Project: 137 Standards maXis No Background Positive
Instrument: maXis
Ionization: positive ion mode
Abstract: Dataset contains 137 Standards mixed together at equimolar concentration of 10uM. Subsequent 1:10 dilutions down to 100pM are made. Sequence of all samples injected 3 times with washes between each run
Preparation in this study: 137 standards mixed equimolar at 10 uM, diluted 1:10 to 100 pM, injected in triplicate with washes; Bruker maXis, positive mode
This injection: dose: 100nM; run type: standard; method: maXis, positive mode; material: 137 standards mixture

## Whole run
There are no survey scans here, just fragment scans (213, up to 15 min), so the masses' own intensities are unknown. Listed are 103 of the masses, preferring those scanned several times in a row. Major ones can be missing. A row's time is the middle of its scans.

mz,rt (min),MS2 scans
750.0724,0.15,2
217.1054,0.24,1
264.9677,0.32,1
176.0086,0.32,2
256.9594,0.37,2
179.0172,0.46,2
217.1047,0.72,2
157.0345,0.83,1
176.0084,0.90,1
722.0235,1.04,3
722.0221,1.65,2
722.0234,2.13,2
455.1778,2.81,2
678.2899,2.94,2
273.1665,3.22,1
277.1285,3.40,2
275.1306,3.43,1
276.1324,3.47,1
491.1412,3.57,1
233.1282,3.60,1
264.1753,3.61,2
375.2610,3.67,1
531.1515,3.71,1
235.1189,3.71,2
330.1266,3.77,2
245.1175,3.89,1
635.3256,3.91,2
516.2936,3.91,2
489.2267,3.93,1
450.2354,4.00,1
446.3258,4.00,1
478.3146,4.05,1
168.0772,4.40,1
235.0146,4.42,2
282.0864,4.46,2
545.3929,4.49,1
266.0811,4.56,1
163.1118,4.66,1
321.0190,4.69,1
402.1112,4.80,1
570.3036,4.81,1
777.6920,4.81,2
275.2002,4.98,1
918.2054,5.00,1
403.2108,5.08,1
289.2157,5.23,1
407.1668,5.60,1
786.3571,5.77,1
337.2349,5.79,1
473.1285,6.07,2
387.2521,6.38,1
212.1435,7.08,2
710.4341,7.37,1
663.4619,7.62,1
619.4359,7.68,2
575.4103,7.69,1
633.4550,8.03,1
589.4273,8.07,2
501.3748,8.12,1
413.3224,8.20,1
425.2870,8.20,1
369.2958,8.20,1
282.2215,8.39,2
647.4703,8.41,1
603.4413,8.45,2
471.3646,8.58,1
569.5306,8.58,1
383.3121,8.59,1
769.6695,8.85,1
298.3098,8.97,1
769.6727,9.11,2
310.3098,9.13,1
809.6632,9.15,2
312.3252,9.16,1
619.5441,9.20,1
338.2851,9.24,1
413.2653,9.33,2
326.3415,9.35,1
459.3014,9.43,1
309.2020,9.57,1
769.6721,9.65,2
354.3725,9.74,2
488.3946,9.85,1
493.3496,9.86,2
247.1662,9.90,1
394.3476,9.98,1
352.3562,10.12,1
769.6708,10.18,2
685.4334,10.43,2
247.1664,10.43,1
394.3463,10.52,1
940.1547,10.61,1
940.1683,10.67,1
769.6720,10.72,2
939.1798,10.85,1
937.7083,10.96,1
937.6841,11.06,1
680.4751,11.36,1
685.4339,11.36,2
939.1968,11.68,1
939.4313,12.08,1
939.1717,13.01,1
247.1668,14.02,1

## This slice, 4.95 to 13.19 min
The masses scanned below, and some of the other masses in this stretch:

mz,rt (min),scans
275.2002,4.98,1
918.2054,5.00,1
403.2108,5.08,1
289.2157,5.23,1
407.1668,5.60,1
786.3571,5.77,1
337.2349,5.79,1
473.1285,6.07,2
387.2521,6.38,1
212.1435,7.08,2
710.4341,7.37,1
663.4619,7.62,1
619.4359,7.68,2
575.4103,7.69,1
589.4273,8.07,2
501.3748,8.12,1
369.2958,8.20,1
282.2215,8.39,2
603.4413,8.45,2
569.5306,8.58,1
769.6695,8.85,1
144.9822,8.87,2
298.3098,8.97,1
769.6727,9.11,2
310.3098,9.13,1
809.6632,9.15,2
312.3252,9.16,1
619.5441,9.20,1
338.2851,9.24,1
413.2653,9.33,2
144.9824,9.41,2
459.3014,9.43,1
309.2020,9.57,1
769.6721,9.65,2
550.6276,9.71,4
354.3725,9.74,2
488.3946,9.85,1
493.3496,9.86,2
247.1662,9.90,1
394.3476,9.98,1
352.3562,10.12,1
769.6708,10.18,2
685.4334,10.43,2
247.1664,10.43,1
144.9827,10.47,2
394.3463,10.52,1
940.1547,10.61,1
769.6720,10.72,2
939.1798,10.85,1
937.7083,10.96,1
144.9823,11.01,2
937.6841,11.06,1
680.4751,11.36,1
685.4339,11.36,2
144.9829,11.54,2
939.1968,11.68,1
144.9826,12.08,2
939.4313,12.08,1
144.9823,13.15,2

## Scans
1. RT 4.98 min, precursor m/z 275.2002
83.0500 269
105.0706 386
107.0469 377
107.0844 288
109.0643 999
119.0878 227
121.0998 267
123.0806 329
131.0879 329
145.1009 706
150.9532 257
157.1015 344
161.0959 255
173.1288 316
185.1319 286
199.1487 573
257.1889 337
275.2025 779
Neutral losses: H2O to 257.1889. Tentative formulas, best first: C18H27O2+, score 0.90. Assuming C18H27O2+: peaks explained: 257.1889 C18H25O+, 199.1487 C15H19+, 185.1319 C14H17+, 161.0959 C11H13O+, 157.1015 C12H13+, 145.1009 C11H13+, 123.0806 C8H11O+, 109.0643 C7H9O+, 107.0844 C8H11+, 105.0706 C8H9+, 83.0500 C5H7O+.

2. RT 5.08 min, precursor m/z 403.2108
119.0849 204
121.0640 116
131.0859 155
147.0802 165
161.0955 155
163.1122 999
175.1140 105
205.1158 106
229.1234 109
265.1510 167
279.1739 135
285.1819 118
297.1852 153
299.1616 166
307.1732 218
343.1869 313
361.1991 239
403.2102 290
C23H31O6+; most likely C23H30O6 as [M+H]+. No structure assigned. (p = 0.89). Class: Steroids and steroid derivatives.
Peak assignments:
- 119.0849 = C9H11+
- 121.0640 = C8H9O+
- 131.0859 = C10H11+
- 147.0802 = C10H11O+
- 161.0955 = C11H13O+
- 163.1122 = C11H15O+
- 229.1234 = C15H17O2+
- 279.1739 = C20H23O+
- 297.1852 = C20H25O2+
- 361.1991 = C21H29O5+ (loss of C2H2O)
- 403.2102 = precursor

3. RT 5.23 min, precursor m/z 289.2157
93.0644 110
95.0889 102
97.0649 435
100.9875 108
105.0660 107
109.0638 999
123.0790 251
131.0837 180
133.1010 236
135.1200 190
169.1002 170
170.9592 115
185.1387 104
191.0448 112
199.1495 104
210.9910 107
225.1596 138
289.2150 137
The ion is C19H29O2+.

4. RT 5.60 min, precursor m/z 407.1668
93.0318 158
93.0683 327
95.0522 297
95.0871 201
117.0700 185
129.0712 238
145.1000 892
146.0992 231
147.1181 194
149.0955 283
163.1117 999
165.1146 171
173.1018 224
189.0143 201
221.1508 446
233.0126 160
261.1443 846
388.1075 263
[M+Na]+ of C19H28O8: Artesunate, CC1CCC2C(C)C(OC(=O)CCC(=O)O)OC3OC4(C)CCC1C32OO4, or an isomer much like it. (p = 0.98). Class: Prenol lipids.
Structure candidates for C19H28O8 [M+Na]+, most likely first:
- Artesunate, CC1CCC2C(C)C(OC(=O)CCC(=O)O)OC3OC4(C)CCC1C32OO4 0.48
- CC1C(OC(=O)CCC(=O)O)OC2OC3(C)CCC4(OO3)C(C)CCC1C24 0.11
- CC1C(OC(=O)CCC(=O)O)OC2(C)OC3(C)CCC4CCCC1C42OO3 0.10
- CC1CCC2C(C)C(OC(=O)CCC(=O)O)OC3OC4(C)OC32C1CC4O 0.10
- CC1CCC2C(C)C(C(=O)OCCC(=O)O)OC3OC4(C)CCC1C32OO4 0.08
- not listed 0.13
Peak assignments:
- 93.0318 = C4H6NaO+
- 117.0700 = C9H9+
- 145.1000 = C11H13+
- 149.0955 = C10H13O+
- 163.1117 = C11H15O+
- 189.0143 = C8H6NaO4+
- 221.1508 = C12H22NaO2+
- 261.1443 = C14H22NaO3+

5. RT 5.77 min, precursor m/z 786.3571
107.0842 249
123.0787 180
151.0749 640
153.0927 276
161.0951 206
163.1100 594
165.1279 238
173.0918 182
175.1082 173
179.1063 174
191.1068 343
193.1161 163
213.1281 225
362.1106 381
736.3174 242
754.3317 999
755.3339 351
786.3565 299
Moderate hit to Rifaximin, COC1C=COC2(C)Oc3c(C)c(O)c4c(O)c(c5c(nc6cc(C)ccn65)c4c3C2=O)NC(=O)C(C)=CC=CC(C)C(O)C(C)C(O)C(C)C(OC(C)=O)C1C; C43H51N3O11 as [M+H]+. The formula is firmer than the structure. Compound class: Macrolactams.
Peak assignments:
- 123.0787 = C6H9N3+•
- 151.0749 = C9H11O2+
- 161.0951 = C11H13O+
- 163.1100 = C9H13N3+•
- 173.0918 = C7H13N2O3+
- 175.1082 = C7H15N2O3+
- 179.1063 = C11H15O2+
- 191.1068 = C12H15O2+
- 754.3317 = C42H48N3O10+ (loss of CH4O)
- 786.3565 = precursor

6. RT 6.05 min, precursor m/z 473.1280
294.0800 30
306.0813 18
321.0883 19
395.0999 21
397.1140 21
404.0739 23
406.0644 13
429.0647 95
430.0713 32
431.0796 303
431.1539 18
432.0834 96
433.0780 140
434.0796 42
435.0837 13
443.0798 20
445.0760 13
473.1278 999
Tentatively Clofazimine, CC(C)N=c1cc2n(-c3ccc(Cl)cc3)c3ccccc3nc-2cc1Nc1ccc(Cl)cc1 (C27H22Cl2N4, [M+H]+). (p = 0.58). Class: Diazanaphthalenes.
Structure candidates for C27H22Cl2N4 [M+H]+, most likely first:
- Clofazimine, CC(C)N=c1cc2n(-c3ccc(Cl)cc3)c3ccccc3nc-2cc1Nc1ccc(Cl)cc1 0.58
- N,5-bis(4-chlorophenyl)-3-propyliminophenazin-2-amine, CCCN=c1cc2n(-c3ccc(Cl)cc3)c3ccccc3nc-2cc1Nc1ccc(Cl)cc1 0.33
- not listed 0.09
Peak assignments:
- 306.0813 = C17H18Cl2N+
- 321.0883 = C18H14ClN4+
- 429.0647 = C24H15Cl2N4+ (loss of C3H8)
- 430.0713 = C24H16Cl2N4+•
- 431.0796 = C24H17Cl2N4+ (loss of C3H6)
- 443.0798 = C25H17Cl2N4+ (loss of C2H6)
- 473.1278 = precursor

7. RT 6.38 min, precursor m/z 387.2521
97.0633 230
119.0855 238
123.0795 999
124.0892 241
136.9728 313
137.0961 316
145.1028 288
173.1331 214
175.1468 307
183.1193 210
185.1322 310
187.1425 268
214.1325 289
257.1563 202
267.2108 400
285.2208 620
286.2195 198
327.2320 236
C24H35O4+; most likely C24H34O4 as [M+H]+. No structure assigned. (p = 0.82). Class: Steroids and steroid derivatives.
Structure candidates for C24H34O4 [M+H]+, most likely first:
- Medroxyprogesterone acetate, CC(=O)OC1(C(C)=O)CCC2C3CC(C)=C4CC(=O)CCC4(C)C3CCC21C 0.37
- CC(=O)OC1(C(C)=O)CCC2C3CCC4=C(C)C(=O)CCC4(C)C3CCC21C 0.13
- CC(=O)OC1(C(C)=O)CCC2C3CC(C)C4=CC(=O)CC(C)C4C3CCC21C 0.09
- not listed 0.41
Peak assignments:
- 119.0855 = C9H11+
- 123.0795 = C8H11O+
- 137.0961 = C9H13O+
- 173.1331 = C13H17+
- 175.1468 = C13H19+
- 185.1322 = C14H17+
- 267.2108 = C20H27+
- 285.2208 = C20H29O+
- 327.2320 = C22H31O2+ (loss of C2H4O2)

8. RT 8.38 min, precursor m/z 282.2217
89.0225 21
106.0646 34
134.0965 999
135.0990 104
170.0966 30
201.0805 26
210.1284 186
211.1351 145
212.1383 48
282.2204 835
[M+H]+ of C20H27N; a weak lead is DBDPA, CC(C)(C)c1ccc(Nc2ccc(C(C)(C)C)cc2)cc1 or something close to it. A better scan would help confirm this. (p = 0.54).
Structure candidates for C20H27N [M+H]+, most likely first:
- DBDPA, CC(C)(C)c1ccc(Nc2ccc(C(C)(C)C)cc2)cc1 0.35
- N-phenyl-4-(2,4,4-trimethylpentan-2-yl)aniline, CC(C)(C)CC(C)(C)c1ccc(Nc2ccccc2)cc1 0.16
- not listed 0.49
Peak assignments:
- 134.0965 = C9H12N+
- 210.1284 = C15H16N+ (loss of C5H12)
- 211.1351 = C15H17N+•
- 282.2204 = precursor

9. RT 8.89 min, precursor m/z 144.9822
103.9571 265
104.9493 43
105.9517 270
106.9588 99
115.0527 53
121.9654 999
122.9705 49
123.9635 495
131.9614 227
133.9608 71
Reads as inorganic or metal-containing ion. (p = 0.80)

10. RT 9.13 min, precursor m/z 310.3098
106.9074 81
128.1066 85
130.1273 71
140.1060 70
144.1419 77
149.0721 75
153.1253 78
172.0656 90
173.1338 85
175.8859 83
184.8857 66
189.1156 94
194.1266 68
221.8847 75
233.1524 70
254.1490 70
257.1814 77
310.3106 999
Ion formula probably C20H40NO+.

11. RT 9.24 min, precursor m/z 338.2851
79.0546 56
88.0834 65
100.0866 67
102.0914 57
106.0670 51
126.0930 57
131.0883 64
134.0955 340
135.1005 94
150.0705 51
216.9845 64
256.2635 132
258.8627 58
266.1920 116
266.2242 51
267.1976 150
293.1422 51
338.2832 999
By mass alone: 134.0955 C9H12N+, 79.0546 C6H7+.

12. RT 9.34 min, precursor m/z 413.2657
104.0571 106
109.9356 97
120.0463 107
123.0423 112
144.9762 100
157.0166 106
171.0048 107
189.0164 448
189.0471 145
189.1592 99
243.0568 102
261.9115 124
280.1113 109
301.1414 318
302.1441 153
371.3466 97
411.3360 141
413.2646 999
C24H38NaO4+; most likely C24H38O4 as [M+Na]+. No structure assigned.

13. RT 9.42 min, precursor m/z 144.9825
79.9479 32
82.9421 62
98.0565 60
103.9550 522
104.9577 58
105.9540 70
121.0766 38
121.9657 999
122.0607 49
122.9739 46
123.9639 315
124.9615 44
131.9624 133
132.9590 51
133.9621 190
Reads as inorganic or metal-containing ion. (p = 0.80)

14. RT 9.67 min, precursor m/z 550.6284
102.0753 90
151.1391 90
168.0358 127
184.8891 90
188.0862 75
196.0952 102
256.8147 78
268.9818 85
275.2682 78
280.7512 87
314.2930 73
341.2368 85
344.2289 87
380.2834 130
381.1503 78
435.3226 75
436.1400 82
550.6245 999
Ion formula probably C38H80N+.

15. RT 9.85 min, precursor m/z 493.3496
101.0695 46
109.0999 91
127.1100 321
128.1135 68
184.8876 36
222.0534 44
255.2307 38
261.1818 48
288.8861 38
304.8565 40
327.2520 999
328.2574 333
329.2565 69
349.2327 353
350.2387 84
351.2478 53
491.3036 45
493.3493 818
Ion formula probably C27H50NaO6+.
Peak assignments:
- 109.0999 = C8H13+
- 261.1818 = C15H26NaO2+
- 349.2327 = C19H34NaO4+
- 351.2478 = C19H36NaO4+
- 493.3493 = precursor

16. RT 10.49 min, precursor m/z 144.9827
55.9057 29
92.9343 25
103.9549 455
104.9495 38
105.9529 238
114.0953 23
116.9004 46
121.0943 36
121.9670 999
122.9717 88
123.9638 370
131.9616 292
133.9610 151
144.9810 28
Reads as inorganic or metal-containing ion. (p = 0.80)

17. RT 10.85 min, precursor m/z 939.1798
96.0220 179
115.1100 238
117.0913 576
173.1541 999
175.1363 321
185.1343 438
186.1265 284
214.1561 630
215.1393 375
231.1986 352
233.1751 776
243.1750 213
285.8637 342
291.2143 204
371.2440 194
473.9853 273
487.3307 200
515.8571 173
By mass alone: 173.1541 C10H21O2+, 117.0913 C6H13O2+.

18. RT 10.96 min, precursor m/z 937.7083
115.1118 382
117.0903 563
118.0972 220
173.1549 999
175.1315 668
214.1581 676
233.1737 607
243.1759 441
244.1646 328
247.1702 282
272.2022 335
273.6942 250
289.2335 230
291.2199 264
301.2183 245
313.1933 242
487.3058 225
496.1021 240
By mass alone: 118.0972 C4H12N3O+, 115.1118 C7H15O+.

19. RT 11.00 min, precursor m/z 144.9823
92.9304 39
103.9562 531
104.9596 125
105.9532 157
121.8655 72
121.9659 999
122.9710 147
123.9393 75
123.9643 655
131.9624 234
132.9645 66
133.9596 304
Reads as inorganic or metal-containing ion. (p = 0.80)

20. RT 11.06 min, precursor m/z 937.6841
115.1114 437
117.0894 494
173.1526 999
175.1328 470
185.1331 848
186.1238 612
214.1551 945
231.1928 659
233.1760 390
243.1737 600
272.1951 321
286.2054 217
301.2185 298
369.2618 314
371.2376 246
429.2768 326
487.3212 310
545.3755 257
No annotation.

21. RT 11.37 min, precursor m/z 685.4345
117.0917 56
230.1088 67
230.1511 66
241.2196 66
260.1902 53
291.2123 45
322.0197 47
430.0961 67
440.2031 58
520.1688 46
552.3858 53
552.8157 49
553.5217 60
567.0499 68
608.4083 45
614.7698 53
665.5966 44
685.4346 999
Ion formula probably C42H63NaO4P+. Another ion of the same compound would help confirm this.

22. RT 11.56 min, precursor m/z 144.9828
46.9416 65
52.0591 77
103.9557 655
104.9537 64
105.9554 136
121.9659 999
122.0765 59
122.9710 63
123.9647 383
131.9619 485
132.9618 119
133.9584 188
Reads as inorganic or metal-containing ion. (p = 0.80)

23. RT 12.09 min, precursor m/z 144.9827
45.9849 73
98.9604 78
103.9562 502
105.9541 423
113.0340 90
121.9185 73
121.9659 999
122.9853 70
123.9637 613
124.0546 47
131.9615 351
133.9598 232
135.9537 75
Reads as inorganic or metal-containing ion. (p = 0.80)

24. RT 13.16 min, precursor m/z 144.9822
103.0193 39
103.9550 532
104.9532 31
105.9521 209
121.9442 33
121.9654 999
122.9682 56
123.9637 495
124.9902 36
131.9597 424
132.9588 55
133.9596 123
Reads as inorganic or metal-containing ion. (p = 0.80)

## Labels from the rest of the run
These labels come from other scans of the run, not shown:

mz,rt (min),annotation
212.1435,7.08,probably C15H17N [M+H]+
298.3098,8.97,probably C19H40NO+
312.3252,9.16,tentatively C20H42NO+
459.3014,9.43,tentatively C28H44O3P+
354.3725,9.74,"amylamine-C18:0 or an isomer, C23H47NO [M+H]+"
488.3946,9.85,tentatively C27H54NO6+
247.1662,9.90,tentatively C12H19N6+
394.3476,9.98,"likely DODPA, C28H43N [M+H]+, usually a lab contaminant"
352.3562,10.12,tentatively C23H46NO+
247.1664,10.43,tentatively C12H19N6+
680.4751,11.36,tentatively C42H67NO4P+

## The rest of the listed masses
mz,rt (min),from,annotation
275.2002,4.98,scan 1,unknown
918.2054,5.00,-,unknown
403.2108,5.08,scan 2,probably C23H30O6 [M+H]+
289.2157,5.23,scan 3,probably C19H29O2+
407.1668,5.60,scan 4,"Artesunate or an isomer, C19H28O8 [M+Na]+"
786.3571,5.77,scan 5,"tentatively Rifaximin or an isomer, C43H51N3O11 [M+H]+"
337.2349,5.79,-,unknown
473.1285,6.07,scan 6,"tentatively Clofazimine, C27H22Cl2N4 [M+H]+"
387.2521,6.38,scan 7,probably C24H34O4 [M+H]+
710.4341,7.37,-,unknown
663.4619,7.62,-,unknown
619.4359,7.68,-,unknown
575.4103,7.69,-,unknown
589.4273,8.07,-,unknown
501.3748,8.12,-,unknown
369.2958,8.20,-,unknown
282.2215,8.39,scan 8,"tentatively DBDPA or an isomer, C20H27N [M+H]+, usually a lab contaminant"
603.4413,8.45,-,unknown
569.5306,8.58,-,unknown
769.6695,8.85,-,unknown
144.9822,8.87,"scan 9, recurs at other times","probably an inorganic or metal-containing ion (perhaps background, or a peak's tail)"
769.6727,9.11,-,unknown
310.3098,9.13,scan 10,tentatively C20H40NO+
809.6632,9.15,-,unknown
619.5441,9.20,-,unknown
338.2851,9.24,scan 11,unknown
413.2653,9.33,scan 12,probably C24H38O4 [M+Na]+
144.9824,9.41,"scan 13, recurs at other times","probably an inorganic or metal-containing ion (perhaps background, or a peak's tail)"
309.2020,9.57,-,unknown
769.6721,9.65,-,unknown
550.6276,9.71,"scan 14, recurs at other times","tentatively C38H80N+ (perhaps background, or a peak's tail)"
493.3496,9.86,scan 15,tentatively C27H50NaO6+
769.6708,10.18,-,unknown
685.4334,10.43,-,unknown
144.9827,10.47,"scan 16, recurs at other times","probably an inorganic or metal-containing ion (perhaps background, or a peak's tail)"
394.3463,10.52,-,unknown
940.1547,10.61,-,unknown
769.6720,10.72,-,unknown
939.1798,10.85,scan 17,unknown
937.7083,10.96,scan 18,unknown
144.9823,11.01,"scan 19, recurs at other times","probably an inorganic or metal-containing ion (perhaps background, or a peak's tail)"
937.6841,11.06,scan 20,unknown
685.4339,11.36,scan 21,tentatively C42H63NaO4P+
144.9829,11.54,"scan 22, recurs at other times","probably an inorganic or metal-containing ion (perhaps background, or a peak's tail)"
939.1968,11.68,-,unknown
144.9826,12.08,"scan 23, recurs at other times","probably an inorganic or metal-containing ion (perhaps background, or a peak's tail)"
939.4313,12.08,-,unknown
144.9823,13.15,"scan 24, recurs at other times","probably an inorganic or metal-containing ion (perhaps background, or a peak's tail)"